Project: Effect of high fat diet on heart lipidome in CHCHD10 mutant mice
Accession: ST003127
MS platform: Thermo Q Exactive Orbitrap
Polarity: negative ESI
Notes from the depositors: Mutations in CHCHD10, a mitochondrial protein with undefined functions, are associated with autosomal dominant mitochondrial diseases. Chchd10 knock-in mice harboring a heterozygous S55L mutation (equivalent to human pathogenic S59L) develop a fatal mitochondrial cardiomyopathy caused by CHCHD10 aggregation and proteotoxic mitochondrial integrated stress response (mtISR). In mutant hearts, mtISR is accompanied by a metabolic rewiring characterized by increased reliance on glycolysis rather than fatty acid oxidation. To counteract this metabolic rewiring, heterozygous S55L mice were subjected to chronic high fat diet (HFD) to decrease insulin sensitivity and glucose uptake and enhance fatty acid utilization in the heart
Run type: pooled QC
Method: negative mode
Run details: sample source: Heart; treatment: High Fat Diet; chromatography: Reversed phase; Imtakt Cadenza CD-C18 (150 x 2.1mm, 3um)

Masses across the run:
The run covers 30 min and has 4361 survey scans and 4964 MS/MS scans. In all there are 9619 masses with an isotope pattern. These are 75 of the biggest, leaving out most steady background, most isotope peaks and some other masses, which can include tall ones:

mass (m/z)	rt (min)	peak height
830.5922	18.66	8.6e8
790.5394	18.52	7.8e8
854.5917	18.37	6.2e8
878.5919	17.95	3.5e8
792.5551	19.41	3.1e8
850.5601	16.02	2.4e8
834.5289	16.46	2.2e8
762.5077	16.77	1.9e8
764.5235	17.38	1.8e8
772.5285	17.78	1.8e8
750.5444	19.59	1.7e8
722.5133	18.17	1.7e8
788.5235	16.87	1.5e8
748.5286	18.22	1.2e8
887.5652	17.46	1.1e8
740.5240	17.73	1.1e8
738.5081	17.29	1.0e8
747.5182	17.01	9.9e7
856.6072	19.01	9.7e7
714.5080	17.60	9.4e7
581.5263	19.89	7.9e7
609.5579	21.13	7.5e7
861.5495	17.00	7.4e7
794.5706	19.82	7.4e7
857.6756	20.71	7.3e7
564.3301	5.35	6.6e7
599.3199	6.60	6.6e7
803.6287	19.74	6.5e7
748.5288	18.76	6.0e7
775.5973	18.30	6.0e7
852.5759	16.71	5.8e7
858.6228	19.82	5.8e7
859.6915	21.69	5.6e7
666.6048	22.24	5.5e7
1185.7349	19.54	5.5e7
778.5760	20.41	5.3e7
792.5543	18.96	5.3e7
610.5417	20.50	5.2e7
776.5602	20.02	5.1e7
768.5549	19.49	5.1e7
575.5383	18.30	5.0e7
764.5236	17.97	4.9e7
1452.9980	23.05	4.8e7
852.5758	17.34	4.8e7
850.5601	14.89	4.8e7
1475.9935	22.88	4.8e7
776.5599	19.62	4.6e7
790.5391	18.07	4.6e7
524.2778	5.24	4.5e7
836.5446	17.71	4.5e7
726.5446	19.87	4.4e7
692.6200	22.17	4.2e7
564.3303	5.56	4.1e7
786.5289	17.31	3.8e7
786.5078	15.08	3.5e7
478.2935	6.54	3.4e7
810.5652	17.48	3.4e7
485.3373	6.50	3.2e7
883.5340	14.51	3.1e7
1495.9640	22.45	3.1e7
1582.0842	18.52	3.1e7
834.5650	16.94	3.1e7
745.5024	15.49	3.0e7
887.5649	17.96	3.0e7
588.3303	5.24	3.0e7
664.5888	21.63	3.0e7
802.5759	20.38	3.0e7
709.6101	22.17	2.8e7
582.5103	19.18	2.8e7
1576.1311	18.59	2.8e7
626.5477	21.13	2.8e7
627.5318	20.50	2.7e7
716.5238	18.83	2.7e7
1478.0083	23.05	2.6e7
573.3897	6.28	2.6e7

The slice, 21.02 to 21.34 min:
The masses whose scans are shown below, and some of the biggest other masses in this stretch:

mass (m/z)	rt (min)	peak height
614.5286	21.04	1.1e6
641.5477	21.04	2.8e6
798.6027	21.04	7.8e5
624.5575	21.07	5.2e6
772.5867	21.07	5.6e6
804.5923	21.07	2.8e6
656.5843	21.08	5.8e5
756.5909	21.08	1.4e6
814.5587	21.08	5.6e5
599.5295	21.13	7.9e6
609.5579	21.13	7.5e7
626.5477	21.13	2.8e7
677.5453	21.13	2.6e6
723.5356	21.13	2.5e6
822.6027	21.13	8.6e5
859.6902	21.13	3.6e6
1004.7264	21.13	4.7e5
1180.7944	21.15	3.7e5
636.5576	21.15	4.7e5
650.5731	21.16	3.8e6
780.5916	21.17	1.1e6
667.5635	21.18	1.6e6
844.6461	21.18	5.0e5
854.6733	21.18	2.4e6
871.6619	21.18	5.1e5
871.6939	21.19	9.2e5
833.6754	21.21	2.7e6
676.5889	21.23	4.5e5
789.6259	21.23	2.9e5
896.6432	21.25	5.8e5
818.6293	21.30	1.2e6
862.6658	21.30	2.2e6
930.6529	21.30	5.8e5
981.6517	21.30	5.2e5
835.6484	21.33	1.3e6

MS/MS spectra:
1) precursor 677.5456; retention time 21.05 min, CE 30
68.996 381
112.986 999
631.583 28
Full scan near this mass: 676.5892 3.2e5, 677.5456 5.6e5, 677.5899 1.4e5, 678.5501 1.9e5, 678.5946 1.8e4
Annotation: The ion is C38H74N2NaO6-. Another ion of the same compound would help confirm this.
Peaks: m/z 112.986 C2H2NaO4- | m/z 68.996 CH2NaO2-

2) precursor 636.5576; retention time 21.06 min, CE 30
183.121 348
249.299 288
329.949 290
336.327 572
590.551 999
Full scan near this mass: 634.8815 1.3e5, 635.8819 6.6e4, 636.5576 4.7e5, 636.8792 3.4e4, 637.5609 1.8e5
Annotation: The ion is C39H74NO5-.
Peaks: m/z 590.551 C38H72NO3- loss of CH2O2 | m/z 336.327 C22H42NO-

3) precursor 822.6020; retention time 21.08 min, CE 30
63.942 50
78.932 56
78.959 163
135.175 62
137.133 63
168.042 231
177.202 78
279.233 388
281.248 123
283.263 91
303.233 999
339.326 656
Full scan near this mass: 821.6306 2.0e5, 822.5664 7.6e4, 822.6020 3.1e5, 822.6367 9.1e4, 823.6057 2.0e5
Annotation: The ion is C47H85NO8P-.
Peaks: m/z 339.326 C22H43O2- | m/z 303.233 C20H31O2- | m/z 283.263 C18H35O2- | m/z 281.248 C18H33O2- | m/z 279.233 C18H31O2- | m/z 168.042 C4H11NO4P- | m/z 137.133 C10H17- | m/z 78.959 O3P-

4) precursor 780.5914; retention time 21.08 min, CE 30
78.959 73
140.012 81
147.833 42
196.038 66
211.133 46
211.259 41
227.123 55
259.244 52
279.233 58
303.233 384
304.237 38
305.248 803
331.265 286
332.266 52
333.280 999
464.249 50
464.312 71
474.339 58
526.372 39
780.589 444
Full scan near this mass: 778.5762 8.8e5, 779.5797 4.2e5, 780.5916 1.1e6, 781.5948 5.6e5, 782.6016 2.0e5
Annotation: Ion C45H83NO7P-, likely [M-H]- of C45H84NO7P; structure open.
Peaks: m/z 780.589 C45H83NO7P- precursor | m/z 333.280 C22H37O2- | m/z 331.265 C22H35O2- | m/z 305.248 C20H33O2- | m/z 303.233 C20H31O2- | m/z 279.233 C18H31O2- | m/z 196.038 C5H11NO5P- | m/z 140.012 C2H7NO4P- | m/z 78.959 O3P-

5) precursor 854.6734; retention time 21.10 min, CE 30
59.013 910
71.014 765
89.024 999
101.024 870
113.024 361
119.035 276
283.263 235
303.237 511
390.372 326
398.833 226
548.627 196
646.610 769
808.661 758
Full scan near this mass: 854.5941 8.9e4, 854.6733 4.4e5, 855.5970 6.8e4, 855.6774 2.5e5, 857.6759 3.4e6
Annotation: Tentatively the lipid HexCer 42:2;O2 (C48H91NO8, [M+HCOO]-).
Peaks: m/z 119.035 C4H7O4- | m/z 113.024 C5H5O3- | m/z 101.024 C4H5O3- | m/z 89.024 C3H5O3- | m/z 71.014 C3H3O2- | m/z 59.013 C2H3O2-

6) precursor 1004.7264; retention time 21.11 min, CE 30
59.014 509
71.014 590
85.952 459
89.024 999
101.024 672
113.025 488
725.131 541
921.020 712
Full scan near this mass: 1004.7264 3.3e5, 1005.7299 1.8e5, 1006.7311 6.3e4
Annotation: Tentatively the lipid Hex2Cer 40:1;O2 (C52H99NO13, [M+CH3COO]-).
Peaks: m/z 113.025 C5H5O3- | m/z 101.024 C4H5O3- | m/z 89.024 C3H5O3- | m/z 71.014 C3H3O2- | m/z 59.014 C2H3O2-

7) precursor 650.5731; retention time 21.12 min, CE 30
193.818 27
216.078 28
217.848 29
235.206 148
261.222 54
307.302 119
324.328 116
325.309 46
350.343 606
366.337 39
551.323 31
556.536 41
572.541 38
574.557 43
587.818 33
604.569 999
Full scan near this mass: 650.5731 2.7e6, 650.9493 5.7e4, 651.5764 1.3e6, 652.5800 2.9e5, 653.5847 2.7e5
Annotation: The ion is C40H76NO5-.
Peaks: m/z 604.569 C39H74NO3- loss of CH2O2 | m/z 574.557 C38H72NO2- loss of C2H4O3 | m/z 350.343 C23H44NO- | m/z 324.328 C21H42NO- | m/z 307.302 C21H39O- | m/z 261.222 C18H29O- | m/z 235.206 C16H27O-

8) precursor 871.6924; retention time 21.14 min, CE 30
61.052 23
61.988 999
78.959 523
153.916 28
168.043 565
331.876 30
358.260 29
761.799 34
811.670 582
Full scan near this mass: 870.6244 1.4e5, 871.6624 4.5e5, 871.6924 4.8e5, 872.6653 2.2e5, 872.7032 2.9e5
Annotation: Fragments are those of a sphingomyelin. Mass fits SM 43:2;O2, C48H95N2O6P, as [M+HCOO]-. Sum composition; the individual chains are not resolved.
Peaks: m/z 811.670 C47H92N2O6P- loss of C2H4O2 | m/z 168.043 C4H11NO4P- | m/z 78.959 O3P-

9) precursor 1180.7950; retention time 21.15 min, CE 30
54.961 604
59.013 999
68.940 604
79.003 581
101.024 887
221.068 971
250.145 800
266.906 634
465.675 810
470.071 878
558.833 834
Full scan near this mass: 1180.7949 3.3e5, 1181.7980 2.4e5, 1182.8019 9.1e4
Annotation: Tentative composition C61H114NO20-.

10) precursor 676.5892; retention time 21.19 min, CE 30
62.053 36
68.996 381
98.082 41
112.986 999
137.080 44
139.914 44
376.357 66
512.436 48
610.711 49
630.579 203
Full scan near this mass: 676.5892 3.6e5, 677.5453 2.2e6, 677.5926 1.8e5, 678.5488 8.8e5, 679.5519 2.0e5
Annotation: Likely inorganic or metal-containing ion.

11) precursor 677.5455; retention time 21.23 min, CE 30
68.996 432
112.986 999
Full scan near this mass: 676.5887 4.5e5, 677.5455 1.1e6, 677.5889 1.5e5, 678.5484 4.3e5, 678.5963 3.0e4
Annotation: Likely inorganic or metal-containing ion.

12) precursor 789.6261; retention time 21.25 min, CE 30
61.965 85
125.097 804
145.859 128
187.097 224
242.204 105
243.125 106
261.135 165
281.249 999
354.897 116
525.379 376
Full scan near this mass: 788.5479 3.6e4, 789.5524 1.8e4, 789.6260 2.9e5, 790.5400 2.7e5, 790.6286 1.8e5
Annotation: Tentative composition C48H85O8-.
Peaks: m/z 525.379 C30H53O7- | m/z 281.249 C18H33O2- | m/z 261.135 C12H21O6- | m/z 242.204 C18H26-• | m/z 187.097 C9H15O4- | m/z 125.097 C8H13O-

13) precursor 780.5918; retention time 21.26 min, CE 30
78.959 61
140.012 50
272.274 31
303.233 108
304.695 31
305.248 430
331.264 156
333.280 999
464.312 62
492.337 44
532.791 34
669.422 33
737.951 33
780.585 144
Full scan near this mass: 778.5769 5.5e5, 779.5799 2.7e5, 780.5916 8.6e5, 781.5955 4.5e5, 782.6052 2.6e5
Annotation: Ion C45H83NO7P-, likely [M-H]- of C45H84NO7P; structure open. Class: Glycerophospholipids.
Peaks: m/z 780.585 C45H83NO7P- precursor | m/z 333.280 C22H37O2- | m/z 331.264 C22H35O2- | m/z 305.248 C20H33O2- | m/z 303.233 C20H31O2- | m/z 140.012 C2H7NO4P- | m/z 78.959 O3P-

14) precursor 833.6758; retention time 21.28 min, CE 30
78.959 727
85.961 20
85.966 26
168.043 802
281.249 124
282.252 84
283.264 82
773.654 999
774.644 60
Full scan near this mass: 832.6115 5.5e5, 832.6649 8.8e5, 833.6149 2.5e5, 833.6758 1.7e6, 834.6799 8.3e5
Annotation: SM 40:0;O2, C45H93N2O6P, [M+HCOO]-; sphingomyelin by its class-specific fragments. Only the total of carbons and double bonds is known.
Peaks: m/z 773.654 C44H90N2O6P- loss of C2H4O2 | m/z 283.264 C18H35O2- | m/z 281.249 C18H33O2- | m/z 168.043 C4H11NO4P- | m/z 78.959 O3P-

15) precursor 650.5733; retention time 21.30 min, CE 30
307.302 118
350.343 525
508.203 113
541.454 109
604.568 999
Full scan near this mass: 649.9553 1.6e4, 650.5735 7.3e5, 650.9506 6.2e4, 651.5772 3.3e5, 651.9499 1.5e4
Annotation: The ion is C40H76NO5-.
Peaks: m/z 604.568 C39H74NO3- loss of CH2O2 | m/z 350.343 C23H44NO-

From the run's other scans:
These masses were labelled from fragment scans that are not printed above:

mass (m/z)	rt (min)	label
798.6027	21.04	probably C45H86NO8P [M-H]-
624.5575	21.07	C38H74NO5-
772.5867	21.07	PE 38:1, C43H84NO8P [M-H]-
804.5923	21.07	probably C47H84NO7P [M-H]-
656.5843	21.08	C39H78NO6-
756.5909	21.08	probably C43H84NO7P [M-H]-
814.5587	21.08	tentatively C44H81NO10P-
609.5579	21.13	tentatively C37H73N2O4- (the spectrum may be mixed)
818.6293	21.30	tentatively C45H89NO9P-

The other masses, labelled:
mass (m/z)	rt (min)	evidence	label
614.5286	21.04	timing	probably [M+Cl]- of the molecule that gives 624.5575 (C37H73NO3)
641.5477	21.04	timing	probably [M+NO3]- of the molecule that gives 624.5575 (C37H73NO3)
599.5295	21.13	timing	probably [M+Cl]- of the molecule that gives 609.5579 (tentatively C36H72N2O2)
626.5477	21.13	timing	probably [M+Na-2H]- of the molecule that gives 650.5731 (C39H75NO3)
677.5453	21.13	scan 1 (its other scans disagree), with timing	probably [M+HCOO+HCOONa]- of the molecule that gives 609.5579 (tentatively C36H72N2O2)
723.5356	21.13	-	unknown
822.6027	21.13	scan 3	C47H85NO8P-
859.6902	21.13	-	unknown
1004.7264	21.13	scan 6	tentatively Hex2Cer 40:1;O2, C52H99NO13 [M+CH3COO]-
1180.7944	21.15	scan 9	tentatively C61H114NO20-
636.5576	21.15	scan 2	C39H74NO5-
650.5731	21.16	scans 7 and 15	C40H76NO5-, which with 667.5635 and 626.5477 fits [M+HCOO]- of C39H75NO3
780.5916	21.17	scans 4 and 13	probably C45H84NO7P [M-H]-
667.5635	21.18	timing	probably [M+NO3]- of the molecule that gives 650.5731 (C39H75NO3)
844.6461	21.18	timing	probably [M+Cl]- of the molecule that gives 854.6733 (tentatively HexCer 42:2;O2)
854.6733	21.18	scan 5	tentatively HexCer 42:2;O2, C48H91NO8 [M+HCOO]-
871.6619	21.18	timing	probably [M+NO3]- of the molecule that gives 854.6733 (tentatively HexCer 42:2;O2)
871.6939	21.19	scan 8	SM 43:2;O2, C48H95N2O6P [M+HCOO]-
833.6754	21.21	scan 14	SM 40:0;O2, C45H93N2O6P [M+HCOO]-
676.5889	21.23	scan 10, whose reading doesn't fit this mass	unknown
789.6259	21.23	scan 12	tentatively C48H85O8-
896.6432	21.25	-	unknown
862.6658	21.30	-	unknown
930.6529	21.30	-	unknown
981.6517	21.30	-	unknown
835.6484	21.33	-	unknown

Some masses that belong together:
- At 21.07 min, 3 masses probably come from one molecule, C37H73NO3: 624.5575 [M+HCOO]-, 614.5286 [M+Cl]- and 641.5477 [M+NO3]-.
- At 21.13 min, 3 masses probably come from one molecule, C36H72N2O2: 609.5579 [M+HCOO]-, 599.5295 [M+Cl]- and 677.5453 [M+HCOO+HCOONa]-.
- At 21.16 min, 3 masses probably come from one molecule, C39H75NO3: 650.5731 [M+HCOO]-, 667.5635 [M+NO3]- and 626.5477 [M+Na-2H]-.
- At 21.18 min, 3 masses probably come from one molecule, tentatively HexCer 42:2;O2 (C48H91NO8): 854.6733 [M+HCOO]-, 844.6461 [M+Cl]- and 871.6619 [M+NO3]-.